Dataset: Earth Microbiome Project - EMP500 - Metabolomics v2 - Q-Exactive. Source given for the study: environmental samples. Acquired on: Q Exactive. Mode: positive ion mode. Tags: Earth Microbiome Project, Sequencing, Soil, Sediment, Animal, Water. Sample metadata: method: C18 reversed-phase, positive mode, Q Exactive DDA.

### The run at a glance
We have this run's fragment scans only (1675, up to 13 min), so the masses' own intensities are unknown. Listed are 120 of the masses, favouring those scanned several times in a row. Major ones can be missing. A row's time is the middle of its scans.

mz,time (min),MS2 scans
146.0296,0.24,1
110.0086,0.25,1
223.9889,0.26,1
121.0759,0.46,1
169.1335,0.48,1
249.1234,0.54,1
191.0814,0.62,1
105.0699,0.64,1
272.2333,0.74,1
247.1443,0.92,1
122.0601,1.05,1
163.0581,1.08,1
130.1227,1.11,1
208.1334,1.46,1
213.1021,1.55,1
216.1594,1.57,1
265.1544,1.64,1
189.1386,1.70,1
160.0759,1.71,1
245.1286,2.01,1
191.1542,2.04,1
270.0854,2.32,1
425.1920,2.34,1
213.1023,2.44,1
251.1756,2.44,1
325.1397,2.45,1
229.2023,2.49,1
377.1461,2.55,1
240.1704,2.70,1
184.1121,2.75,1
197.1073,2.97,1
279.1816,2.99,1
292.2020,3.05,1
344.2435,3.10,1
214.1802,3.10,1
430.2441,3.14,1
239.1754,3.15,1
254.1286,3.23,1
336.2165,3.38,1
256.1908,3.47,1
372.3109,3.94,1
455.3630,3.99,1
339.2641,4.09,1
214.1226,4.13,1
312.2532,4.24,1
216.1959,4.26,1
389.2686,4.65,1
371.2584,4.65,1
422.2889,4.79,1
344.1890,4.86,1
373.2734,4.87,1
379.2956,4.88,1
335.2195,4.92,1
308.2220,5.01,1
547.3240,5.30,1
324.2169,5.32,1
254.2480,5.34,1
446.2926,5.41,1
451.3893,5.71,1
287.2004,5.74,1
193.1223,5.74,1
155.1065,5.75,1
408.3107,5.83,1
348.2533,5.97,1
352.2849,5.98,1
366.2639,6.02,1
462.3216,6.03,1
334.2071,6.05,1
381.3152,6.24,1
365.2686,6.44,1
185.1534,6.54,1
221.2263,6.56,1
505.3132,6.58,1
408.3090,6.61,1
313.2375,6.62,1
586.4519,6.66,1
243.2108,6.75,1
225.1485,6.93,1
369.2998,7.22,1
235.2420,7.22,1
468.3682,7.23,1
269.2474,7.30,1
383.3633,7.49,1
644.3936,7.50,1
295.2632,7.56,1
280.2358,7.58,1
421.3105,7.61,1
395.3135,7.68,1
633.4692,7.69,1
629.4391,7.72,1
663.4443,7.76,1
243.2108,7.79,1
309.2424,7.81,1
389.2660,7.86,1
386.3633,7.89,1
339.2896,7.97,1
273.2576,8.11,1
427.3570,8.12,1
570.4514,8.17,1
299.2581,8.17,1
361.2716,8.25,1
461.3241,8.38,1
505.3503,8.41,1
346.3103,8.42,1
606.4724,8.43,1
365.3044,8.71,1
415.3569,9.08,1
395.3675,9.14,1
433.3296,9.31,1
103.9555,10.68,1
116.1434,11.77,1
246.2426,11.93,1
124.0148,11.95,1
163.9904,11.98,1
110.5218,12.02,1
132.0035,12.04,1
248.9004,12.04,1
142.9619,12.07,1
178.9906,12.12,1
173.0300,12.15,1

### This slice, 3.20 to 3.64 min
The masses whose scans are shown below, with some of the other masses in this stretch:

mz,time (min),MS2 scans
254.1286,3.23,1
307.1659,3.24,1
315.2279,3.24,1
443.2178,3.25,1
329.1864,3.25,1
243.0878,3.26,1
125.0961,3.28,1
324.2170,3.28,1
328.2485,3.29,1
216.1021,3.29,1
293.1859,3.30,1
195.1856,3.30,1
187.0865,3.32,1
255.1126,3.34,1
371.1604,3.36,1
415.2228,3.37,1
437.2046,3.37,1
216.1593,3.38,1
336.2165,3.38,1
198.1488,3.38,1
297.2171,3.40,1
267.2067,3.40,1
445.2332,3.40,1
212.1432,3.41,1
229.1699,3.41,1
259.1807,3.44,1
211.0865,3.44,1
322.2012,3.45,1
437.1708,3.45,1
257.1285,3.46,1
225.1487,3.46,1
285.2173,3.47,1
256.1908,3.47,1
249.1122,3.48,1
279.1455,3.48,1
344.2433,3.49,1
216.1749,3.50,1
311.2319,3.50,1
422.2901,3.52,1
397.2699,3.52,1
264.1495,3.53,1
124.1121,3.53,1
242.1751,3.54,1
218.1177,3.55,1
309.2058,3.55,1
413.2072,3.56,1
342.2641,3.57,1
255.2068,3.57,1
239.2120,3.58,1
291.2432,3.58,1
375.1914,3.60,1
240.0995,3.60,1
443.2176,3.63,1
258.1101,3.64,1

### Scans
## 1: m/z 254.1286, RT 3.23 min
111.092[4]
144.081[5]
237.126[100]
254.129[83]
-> The ion is C15H16N3O+. (p = 0.96).
Peak assignments: 144.081: C10H10N+; 237.126: C15H15N3+•; 254.129: C15H16N3O+ (precursor)

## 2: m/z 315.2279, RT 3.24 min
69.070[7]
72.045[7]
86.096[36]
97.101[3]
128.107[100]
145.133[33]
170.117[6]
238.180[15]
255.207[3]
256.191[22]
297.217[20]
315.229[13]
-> C16H31N2O4+; most likely C16H30N2O4 as [M+H]+. No structure assigned. (p = 0.99). Class: Fatty Acyls.
Peak assignments: 69.070: C5H9+; 72.045: C3H6NO+; 86.096: C5H12N+; 128.107: C7H14NO+; 145.133: C7H17N2O+; 170.117: C9H16NO2+; 238.180: C14H24NO2+ loss of C2H7NO2; 256.191: C14H26NO3+ loss of C2H5NO; 297.217: C16H29N2O3+ loss of H2O; 315.229: C16H31N2O4+ (precursor)
Ranked candidates for C16H30N2O4 [M+H]+: 0.22 CC(=O)NCCCCCNC(=O)CCCCCCCC(=O)O (in silico); 0.78 not listed

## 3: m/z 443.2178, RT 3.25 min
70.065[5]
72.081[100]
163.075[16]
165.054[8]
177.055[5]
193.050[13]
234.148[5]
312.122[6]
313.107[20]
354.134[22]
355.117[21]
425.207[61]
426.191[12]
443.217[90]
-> The ion is C24H31N2O6+. (p = 0.95).
Peak assignments: 70.065: C4H8N+; 72.081: C4H10N+; 163.075: C10H11O2+; 165.054: C9H9O3+; 177.055: C10H9O3+; 193.050: C10H9O4+; 234.148: C14H20NO2+; 313.107: C18H17O5+; 354.134: C20H20NO5+ loss of C4H11NO; 355.117: C20H19O6+ loss of C4H12N2; 425.207: C24H29N2O5+ loss of H2O; 426.191: C24H28NO6+ loss of NH3; 443.217: C24H31N2O6+ (precursor)

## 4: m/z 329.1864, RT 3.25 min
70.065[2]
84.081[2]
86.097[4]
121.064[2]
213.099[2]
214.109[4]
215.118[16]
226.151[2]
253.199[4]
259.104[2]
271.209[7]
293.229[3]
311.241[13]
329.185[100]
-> C19H25N2O3+; most likely C19H24N2O3 as [M+H]+. No structure assigned.

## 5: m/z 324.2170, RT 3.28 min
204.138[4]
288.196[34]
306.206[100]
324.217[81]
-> C18H30NO4+; most likely C18H29NO4 as [M+H]+. No structure assigned. (p = 0.99).
Peak assignments: 204.138: C13H18NO+; 288.196: C18H26NO2+ loss of 2 H2O; 306.206: C18H28NO3+ loss of H2O; 324.217: C18H30NO4+ (precursor)

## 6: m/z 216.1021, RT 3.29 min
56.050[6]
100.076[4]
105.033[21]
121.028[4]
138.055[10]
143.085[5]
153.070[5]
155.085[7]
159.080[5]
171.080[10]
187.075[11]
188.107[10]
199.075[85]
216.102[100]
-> The ion is C13H14NO2+. (p = 1.00).
Peak assignments: 56.050: C3H6N+; 100.076: C5H10NO+; 105.033: C7H5O+; 121.028: C7H5O2+ loss of C6H9N; 138.055: C7H8NO2+ loss of C6H6; 143.085: C11H11+ loss of C2H3NO2; 153.070: C12H9+ loss of CH5NO2; 155.085: C12H11+ loss of CH3NO2; 159.080: C11H11O+ loss of C2H3NO; 171.080: C12H11O+ loss of CH3NO; 187.075: C12H11O2+ loss of CH3N; 188.107: C12H14NO+ loss of CO; 199.075: C13H11O2+ loss of NH3; 216.102: C13H14NO2+ (precursor)

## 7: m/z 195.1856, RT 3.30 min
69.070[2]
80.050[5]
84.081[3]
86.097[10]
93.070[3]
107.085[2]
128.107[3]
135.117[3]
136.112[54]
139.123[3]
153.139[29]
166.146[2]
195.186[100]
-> The ion is C12H23N2+. (p = 0.90).
Peak assignments: 80.050: C5H6N+; 84.081: C5H10N+; 86.097: C5H12N+; 93.070: C7H9+; 135.117: C10H15+ loss of C2H8N2; 136.112: C9H14N+ loss of C3H9N; 139.123: C8H15N2+ loss of C4H8; 153.139: C9H17N2+ loss of C3H6; 195.186: C12H23N2+ (precursor)

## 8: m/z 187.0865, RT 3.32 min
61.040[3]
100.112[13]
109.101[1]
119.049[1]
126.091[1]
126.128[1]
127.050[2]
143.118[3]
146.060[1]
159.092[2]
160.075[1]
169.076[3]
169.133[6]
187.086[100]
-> The ion is C11H11N2O+. Another ion of the same compound would help confirm this.

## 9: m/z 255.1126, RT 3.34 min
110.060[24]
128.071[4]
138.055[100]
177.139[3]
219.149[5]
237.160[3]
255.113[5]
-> Formula only (level 4): C15H14N2O2, [M+H]+.
Peak assignments: 110.060: C6H8NO+; 138.055: C7H8NO2+; 255.113: C15H15N2O2+ (precursor)

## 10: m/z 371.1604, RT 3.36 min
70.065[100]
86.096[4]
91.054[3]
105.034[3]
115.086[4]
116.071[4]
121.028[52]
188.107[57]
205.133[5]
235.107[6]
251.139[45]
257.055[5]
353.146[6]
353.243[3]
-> C20H23N2O5+; most likely C20H22N2O5 as [M+H]+. No structure assigned. (p = 0.99).
Peak assignments: 70.065: C4H8N+; 86.096: C5H12N+; 115.086: C5H11N2O+; 116.071: C5H10NO2+; 121.028: C7H5O2+; 188.107: C12H14NO+; 205.133: C12H17N2O+; 235.107: C12H15N2O3+; 251.139: C13H19N2O3+; 257.055: C13H9N2O4+

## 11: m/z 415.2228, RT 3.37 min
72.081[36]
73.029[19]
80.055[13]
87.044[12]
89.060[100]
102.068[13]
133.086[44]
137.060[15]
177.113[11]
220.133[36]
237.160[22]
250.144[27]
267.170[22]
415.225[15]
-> Likely Methyle reserpate, COC(=O)C1C2CC3c4[nH]c5cc(OC)ccc5c4CCN3CC2CC(O)C1OC (C23H30N2O5, [M+H]+). (p = 0.80). Class: Corynanthean-type alkaloids. This scan alone may not settle the call.
Peak assignments: 72.081: C4H10N+; 73.029: C3H5O2+; 87.044: C4H7O2+; 137.060: C8H9O2+; 220.133: C13H18NO2+; 237.160: C13H21N2O2+; 250.144: C14H20NO3+; 267.170: C14H23N2O3+; 415.225: C23H31N2O5+ (precursor)
Ranked candidates for C23H30N2O5 [M+H]+: 0.80 Methyle reserpate, COC(=O)C1C2CC3c4[nH]c5cc(OC)ccc5c4CCN3CC2CC(O)C1OC; 0.20 not listed

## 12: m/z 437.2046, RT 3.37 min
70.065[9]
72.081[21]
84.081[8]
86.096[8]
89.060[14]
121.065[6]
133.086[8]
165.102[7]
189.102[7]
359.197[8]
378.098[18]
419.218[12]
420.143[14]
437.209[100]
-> Appears at about the same time as scan 11, and the two masses fit one molecule, C23H30N2O5, as [M+H]+ there and [M+Na]+ here. Without that clue: Low-mass fragments fit 165.102 C9H13N2O+, 133.086 C6H13O3+, 121.065 C8H9O+, 89.060 C4H9O2+, 86.096 C5H12N+, 84.081 C5H10N+, 72.081 C4H10N+, 70.065 C4H8N+. Possible markers: 133.086 (polyethylene glycol unit), 89.060 (polyethylene glycol unit), 86.096 (leucine or isoleucine immonium).

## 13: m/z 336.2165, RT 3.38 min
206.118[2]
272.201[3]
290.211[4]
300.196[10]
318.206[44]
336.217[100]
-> C19H30NO4+; most likely C19H29NO4 as [M+H]+. No structure assigned. (p = 0.88).
Peak assignments: 272.201: C18H26NO+ loss of CH2O2 + H2O; 290.211: C18H28NO2+ loss of CH2O2; 300.196: C19H26NO2+ loss of 2 H2O; 318.206: C19H28NO3+ loss of H2O; 336.217: C19H30NO4+ (precursor)
Ranked candidates for C19H29NO4 [M+H]+: 0.28 Cinnabaramide A, CCCCCCC1C(=O)NC2(C(O)C3C=CCCC3)C(=O)OC12C; 0.72 not listed

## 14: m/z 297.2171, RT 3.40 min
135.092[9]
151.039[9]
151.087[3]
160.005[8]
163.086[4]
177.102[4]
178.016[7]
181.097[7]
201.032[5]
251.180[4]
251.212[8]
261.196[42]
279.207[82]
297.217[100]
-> The ion is C16H29N2O3+. (p = 0.98).
Peak assignments: 135.092: C8H11N2+; 151.039: C8H7O3+; 151.087: C8H11N2O+; 163.086: C9H11N2O+; 181.097: C9H13N2O2+; 251.212: C15H27N2O+ loss of CH2O2; 261.196: C16H25N2O+ loss of 2 H2O; 279.207: C16H27N2O2+ loss of H2O; 297.217: C16H29N2O3+ (precursor)

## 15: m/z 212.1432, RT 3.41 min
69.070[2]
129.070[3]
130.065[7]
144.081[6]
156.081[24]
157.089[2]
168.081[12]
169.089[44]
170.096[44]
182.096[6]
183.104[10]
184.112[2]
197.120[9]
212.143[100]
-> The ion is C15H18N+. (p = 1.00).
Peak assignments: 69.070: C5H9+; 129.070: C10H9+ loss of C5H9N; 130.065: C9H8N+ loss of C6H10; 144.081: C10H10N+ loss of C5H8; 156.081: C11H10N+ loss of C4H8; 168.081: C12H10N+ loss of C3H8; 169.089: C12H11N+•; 170.096: C12H12N+ loss of C3H6; 182.096: C13H12N+ loss of C2H6; 183.104: C13H13N+•; 184.112: C13H14N+ loss of C2H4; 197.120: C14H15N+•; 212.143: C15H18N+ (precursor)

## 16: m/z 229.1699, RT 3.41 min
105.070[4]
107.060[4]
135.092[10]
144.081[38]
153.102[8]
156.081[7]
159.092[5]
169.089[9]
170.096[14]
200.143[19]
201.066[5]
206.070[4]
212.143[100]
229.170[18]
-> C15H21N2+; most likely C15H20N2 as [M+H]+. No structure assigned. (p = 0.95).
Peak assignments: 105.070: C8H9+; 107.060: C6H7N2+; 135.092: C8H11N2+ loss of C7H10; 144.081: C10H10N+ loss of C5H11N; 156.081: C11H10N+ loss of C4H11N; 159.092: C10H11N2+ loss of C5H10; 170.096: C12H12N+ loss of C3H9N; 200.143: C14H18N+ loss of CH3N; 212.143: C15H18N+ loss of NH3; 229.170: C15H21N2+ (precursor)

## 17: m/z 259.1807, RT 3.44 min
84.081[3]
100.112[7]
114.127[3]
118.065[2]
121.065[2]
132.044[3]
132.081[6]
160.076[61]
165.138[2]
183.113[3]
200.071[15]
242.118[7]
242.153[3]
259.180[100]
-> C16H23N2O+; most likely C16H22N2O as [M+H]+. No structure assigned. (p = 0.82).
Peak assignments: 84.081: C5H10N+; 100.112: C6H14N+; 114.127: C7H16N+; 132.044: C8H6NO+; 132.081: C9H10N+; 160.076: C10H10NO+ loss of C6H13N; 259.180: C16H23N2O+ (precursor)

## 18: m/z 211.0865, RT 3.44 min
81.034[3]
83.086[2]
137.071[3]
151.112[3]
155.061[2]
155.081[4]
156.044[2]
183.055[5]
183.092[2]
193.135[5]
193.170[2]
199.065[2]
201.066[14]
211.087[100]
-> Ion formula probably C13H11N2O+. Possibly formed in the source.

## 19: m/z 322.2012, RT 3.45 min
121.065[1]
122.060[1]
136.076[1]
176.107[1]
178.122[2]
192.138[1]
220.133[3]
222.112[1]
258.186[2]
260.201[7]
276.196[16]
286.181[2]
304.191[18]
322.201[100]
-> C18H28NO4+; most likely C18H27NO4 as [M+H]+. No structure assigned. (p = 0.94).
Peak assignments: 121.065: C8H9O+; 122.060: C7H8NO+; 136.076: C8H10NO+; 176.107: C11H14NO+; 178.122: C11H16NO+; 192.138: C12H18NO+; 220.133: C13H18NO2+; 222.112: C12H16NO3+; 258.186: C17H24NO+ loss of CH2O2 + H2O; 260.201: C17H26NO+ loss of CH2O3; 276.196: C17H26NO2+ loss of CH2O2; 286.181: C18H24NO2+ loss of 2 H2O; 304.191: C18H26NO3+ loss of H2O; 322.201: C18H28NO4+ (precursor)

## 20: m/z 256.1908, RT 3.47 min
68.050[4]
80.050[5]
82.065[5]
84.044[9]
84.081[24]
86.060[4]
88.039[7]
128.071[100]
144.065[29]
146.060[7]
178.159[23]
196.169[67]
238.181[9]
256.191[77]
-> The ion is C14H26NO3+. (p = 0.98).
Peak assignments: 80.050: C5H6N+; 82.065: C5H8N+; 84.044: C4H6NO+; 84.081: C5H10N+; 88.039: C3H6NO2+; 128.071: C6H10NO2+; 144.065: C6H10NO3+; 178.159: C12H20N+ loss of C2H6O3; 196.169: C12H22NO+ loss of C2H4O2; 238.181: C14H24NO2+ loss of H2O; 256.191: C14H26NO3+ (precursor)

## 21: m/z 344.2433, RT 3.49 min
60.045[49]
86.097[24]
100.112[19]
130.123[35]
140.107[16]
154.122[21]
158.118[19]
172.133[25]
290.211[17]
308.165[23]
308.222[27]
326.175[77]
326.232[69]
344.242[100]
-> Ion formula probably C18H34NO5+. (p = 0.53).
Peak assignments: 60.045: C2H6NO+; 86.097: C5H12N+; 100.112: C6H14N+; 130.123: C7H16NO+; 140.107: C8H14NO+; 154.122: C9H16NO+; 158.118: C8H16NO2+; 172.133: C9H18NO2+; 290.211: C18H28NO2+ loss of 3 H2O; 308.222: C18H30NO3+ loss of 2 H2O; 326.232: C18H32NO4+ loss of H2O; 344.242: C18H34NO5+ (precursor)

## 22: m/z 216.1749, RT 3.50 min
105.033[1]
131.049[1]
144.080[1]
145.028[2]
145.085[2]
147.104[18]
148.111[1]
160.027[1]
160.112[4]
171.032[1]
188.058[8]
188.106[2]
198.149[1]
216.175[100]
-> C15H22N+; most likely C15H21N as [M+H]+. No structure assigned. (p = 0.77).
Peak assignments: 147.104: C10H13N+•; 160.112: C11H14N+ loss of C4H8; 216.175: C15H22N+ (precursor)

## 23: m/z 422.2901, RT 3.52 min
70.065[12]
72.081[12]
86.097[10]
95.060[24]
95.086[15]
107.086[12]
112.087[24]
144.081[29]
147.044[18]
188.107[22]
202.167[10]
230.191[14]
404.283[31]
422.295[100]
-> Low-mass fragments fit 144.081 C10H10N+, 112.087 C5H10N3+, 107.086 C8H11+, 95.086 C7H11+, 95.060 C5H7N2+, 86.097 C5H12N+, 72.081 C4H10N+, 70.065 C4H8N+. Possible markers: 86.097 (leucine or isoleucine immonium), 70.065 (proline immonium).

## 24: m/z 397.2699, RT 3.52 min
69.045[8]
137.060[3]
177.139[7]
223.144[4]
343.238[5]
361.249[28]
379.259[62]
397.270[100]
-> The ion is C21H37N2O5+. (p = 0.93).
Peak assignments: 69.045: C3H5N2+; 137.060: C8H9O2+; 177.139: C11H17N2+; 223.144: C12H19N2O2+; 343.238: C21H31N2O2+ loss of 3 H2O; 361.249: C21H33N2O3+ loss of 2 H2O; 379.259: C21H35N2O4+ loss of H2O; 397.270: C21H37N2O5+ (precursor)

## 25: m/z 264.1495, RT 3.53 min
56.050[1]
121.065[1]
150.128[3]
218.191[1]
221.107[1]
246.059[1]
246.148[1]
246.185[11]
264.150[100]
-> Low-mass fragments fit 150.128 C10H16N+, 56.050 C3H6N+.

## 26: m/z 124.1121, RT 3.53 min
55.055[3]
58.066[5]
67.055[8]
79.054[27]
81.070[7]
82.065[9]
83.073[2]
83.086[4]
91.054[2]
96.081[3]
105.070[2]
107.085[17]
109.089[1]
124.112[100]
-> The ion is C8H14N+. (p = 0.95).
Peak assignments: 55.055: C4H7+ loss of C4H7N; 58.066: C3H8N+ loss of C5H6; 67.055: C5H7+ loss of C3H7N; 79.054: C6H7+ loss of C2H7N; 81.070: C6H9+ loss of C2H5N; 82.065: C5H8N+ loss of C3H6; 83.086: C6H11+ loss of C2H3N; 96.081: C6H10N+ loss of C2H4; 107.085: C8H11+ loss of NH3; 124.112: C8H14N+ (precursor)

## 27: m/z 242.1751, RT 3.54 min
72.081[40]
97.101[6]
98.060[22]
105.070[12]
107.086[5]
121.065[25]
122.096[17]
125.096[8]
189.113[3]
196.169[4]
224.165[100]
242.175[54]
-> C13H24NO3+; most likely C13H23NO3 as [M+H]+. No structure assigned. (p = 0.94).
Peak assignments: 72.081: C4H10N+; 97.101: C7H13+; 98.060: C5H8NO+; 105.070: C8H9+; 107.086: C8H11+; 121.065: C8H9O+; 122.096: C8H12N+; 125.096: C8H13O+; 196.169: C12H22NO+ loss of CH2O2; 224.165: C13H22NO2+ loss of H2O; 242.175: C13H24NO3+ (precursor)
Ranked candidates for C13H23NO3 [M+H]+: 0.20 O=C(O)CCCCCCCC(=O)N1CCCC1 (in silico); 0.80 not listed

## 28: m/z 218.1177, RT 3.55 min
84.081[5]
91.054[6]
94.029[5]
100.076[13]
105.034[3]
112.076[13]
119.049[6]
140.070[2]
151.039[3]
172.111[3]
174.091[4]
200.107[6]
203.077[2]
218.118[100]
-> The ion is C13H16NO2+. (p = 1.00).
Peak assignments: 84.081: C5H10N+; 91.054: C7H7+; 94.029: C5H4NO+; 100.076: C5H10NO+; 105.034: C7H5O+; 112.076: C6H10NO+; 119.049: C8H7O+ loss of C5H9NO; 140.070: C7H10NO2+ loss of C6H6; 172.111: C12H14N+ loss of CH2O2; 174.091: C11H12NO+ loss of C2H4O; 200.107: C13H14NO+ loss of H2O; 218.118: C13H16NO2+ (precursor)

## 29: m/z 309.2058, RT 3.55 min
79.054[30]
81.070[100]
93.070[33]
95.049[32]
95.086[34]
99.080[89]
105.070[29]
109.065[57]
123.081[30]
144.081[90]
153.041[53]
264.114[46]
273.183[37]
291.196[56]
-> Neutral losses: H2O to 291.196. Low-mass fragments fit 144.081 C10H10N+, 123.081 C8H11O+, 109.065 C7H9O+, 105.070 C8H9+, 99.080 C6H11O+, 95.086 C7H11+, 95.049 C6H7O+, 93.070 C7H9+, 81.070 C6H9+, 79.054 C6H7+.

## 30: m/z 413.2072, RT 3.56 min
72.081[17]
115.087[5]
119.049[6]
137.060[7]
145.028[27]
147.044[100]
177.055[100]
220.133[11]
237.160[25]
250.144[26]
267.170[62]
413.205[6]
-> C23H29N2O5+; most likely C23H28N2O5 as [M+H]+. No structure assigned. (p = 0.98).
Peak assignments: 72.081: C4H10N+; 115.087: C5H11N2O+; 119.049: C8H7O+; 137.060: C8H9O2+; 145.028: C9H5O2+; 147.044: C9H7O2+; 177.055: C10H9O3+; 220.133: C13H18NO2+; 237.160: C13H21N2O2+; 250.144: C14H20NO3+; 267.170: C14H23N2O3+; 413.205: C23H29N2O5+ (precursor)
Ranked candidates for C23H28N2O5 [M+H]+: 0.16 COc1cc(C=CC(=O)NCCCCNC(=O)CCc2ccc(O)cc2)ccc1O (in silico); 0.84 not listed

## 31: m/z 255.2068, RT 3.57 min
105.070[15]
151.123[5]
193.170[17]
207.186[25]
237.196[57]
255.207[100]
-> Ion formula probably C14H27N2O2+. (p = 0.78).
Peak assignments: 105.070: C8H9+; 151.123: C9H15N2+; 193.170: C12H21N2+ loss of C2H6O2; 207.186: C13H23N2+ loss of CH4O2; 237.196: C14H25N2O+ loss of H2O; 255.207: C14H27N2O2+ (precursor)

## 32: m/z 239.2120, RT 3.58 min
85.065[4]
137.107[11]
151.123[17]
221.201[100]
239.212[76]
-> C14H27N2O+; most likely C14H26N2O as [M+H]+. No structure assigned. (p = 0.92).
Peak assignments: 137.107: C8H13N2+; 151.123: C9H15N2+ loss of C5H12O; 221.201: C14H25N2+ loss of H2O; 239.212: C14H27N2O+ (precursor)

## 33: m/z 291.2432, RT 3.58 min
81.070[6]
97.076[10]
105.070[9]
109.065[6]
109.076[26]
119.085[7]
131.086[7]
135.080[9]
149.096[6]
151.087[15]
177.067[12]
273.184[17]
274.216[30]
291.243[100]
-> Ion formula probably C18H31N2O+. Another ion of the same compound would help confirm this. (p = 0.79).
Peak assignments: 81.070: C6H9+; 97.076: C5H9N2+; 105.070: C8H9+; 109.065: C7H9O+; 109.076: C6H9N2+; 119.085: C9H11+; 131.086: C10H11+; 135.080: C9H11O+; 149.096: C10H13O+; 151.087: C8H11N2O+; 274.216: C18H28NO+ loss of NH3; 291.243: C18H31N2O+ (precursor)

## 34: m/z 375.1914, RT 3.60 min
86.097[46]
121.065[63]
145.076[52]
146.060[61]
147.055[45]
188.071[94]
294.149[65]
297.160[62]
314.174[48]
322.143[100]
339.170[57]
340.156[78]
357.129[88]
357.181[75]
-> Neutral losses: H2O to 357.181, 2 H2O to 339.170. Low-mass fragments fit 145.076 C9H9N2+, 121.065 C8H9O+, 86.097 C5H12N+.

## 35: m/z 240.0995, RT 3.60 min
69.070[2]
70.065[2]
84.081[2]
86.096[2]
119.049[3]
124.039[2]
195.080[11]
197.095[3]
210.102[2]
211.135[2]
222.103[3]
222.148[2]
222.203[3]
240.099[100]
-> The ion is C13H15NNaO2+. Another ion of the same compound would help confirm this.

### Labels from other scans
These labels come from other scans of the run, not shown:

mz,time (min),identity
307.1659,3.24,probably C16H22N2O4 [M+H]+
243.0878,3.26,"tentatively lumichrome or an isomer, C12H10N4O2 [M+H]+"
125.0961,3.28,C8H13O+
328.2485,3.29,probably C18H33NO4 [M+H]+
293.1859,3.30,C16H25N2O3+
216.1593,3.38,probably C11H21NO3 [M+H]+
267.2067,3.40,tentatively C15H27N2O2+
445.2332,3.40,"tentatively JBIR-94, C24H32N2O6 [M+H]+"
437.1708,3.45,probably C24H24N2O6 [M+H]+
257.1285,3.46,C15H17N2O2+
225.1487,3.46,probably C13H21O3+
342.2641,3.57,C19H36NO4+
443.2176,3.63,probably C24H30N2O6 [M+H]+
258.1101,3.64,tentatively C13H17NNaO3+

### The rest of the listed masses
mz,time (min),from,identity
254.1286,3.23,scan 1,C15H16N3O+
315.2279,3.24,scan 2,probably C16H30N2O4 [M+H]+
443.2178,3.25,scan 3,C24H31N2O6+
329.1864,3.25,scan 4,probably C19H24N2O3 [M+H]+
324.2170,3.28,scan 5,probably C18H29NO4 [M+H]+
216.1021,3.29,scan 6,C13H14NO2+
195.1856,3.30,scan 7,C12H23N2+
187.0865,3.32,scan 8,probably C11H11N2O+
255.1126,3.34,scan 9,probably C15H14N2O2 [M+H]+
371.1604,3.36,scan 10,probably C20H22N2O5 [M+H]+
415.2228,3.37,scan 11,"likely Methyle reserpate, C23H30N2O5 [M+H]+"
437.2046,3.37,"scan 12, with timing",probably [M+Na]+ of the molecule that gives 415.2228 (likely Methyle reserpate)
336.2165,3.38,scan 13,probably C19H29NO4 [M+H]+
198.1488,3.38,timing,probably [M+H-H2O]+ of the molecule that gives 216.1593 (C11H21NO3)
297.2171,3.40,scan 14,C16H29N2O3+
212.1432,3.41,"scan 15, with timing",probably [M+H-NH3]+ of the molecule that gives 229.1699 (C15H20N2)
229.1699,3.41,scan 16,probably C15H20N2 [M+H]+
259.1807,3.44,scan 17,probably C16H22N2O [M+H]+
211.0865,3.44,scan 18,tentatively C13H11N2O+
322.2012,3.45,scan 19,probably C18H27NO4 [M+H]+
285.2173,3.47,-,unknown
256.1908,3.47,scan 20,C14H26NO3+
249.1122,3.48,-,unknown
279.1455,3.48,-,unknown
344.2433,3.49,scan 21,tentatively C18H34NO5+
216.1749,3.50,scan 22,probably C15H21N [M+H]+
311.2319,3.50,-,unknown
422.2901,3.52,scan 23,unknown
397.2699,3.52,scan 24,C21H37N2O5+
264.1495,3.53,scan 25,unknown
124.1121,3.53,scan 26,C8H14N+
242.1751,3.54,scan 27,probably C13H23NO3 [M+H]+
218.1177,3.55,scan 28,C13H16NO2+
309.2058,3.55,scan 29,unknown
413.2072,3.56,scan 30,probably C23H28N2O5 [M+H]+
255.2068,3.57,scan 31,tentatively C14H27N2O2+
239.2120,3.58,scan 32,probably C14H26N2O [M+H]+
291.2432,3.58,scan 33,tentatively C18H31N2O+
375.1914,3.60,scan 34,unknown
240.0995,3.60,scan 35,probably C13H15NNaO2+

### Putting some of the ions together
- At 3.37 min, 2 masses probably come from one molecule, likely Methyle reserpate (C23H30N2O5): 415.2228 [M+H]+ and 437.2046 [M+Na]+.
- At 3.38 min, 2 masses probably come from one molecule, C11H21NO3: 216.1593 [M+H]+ and 198.1488 [M+H-H2O]+.
- At 3.41 min, 2 masses probably come from one molecule, C15H20N2: 229.1699 [M+H]+ and 212.1432 [M+H-NH3]+.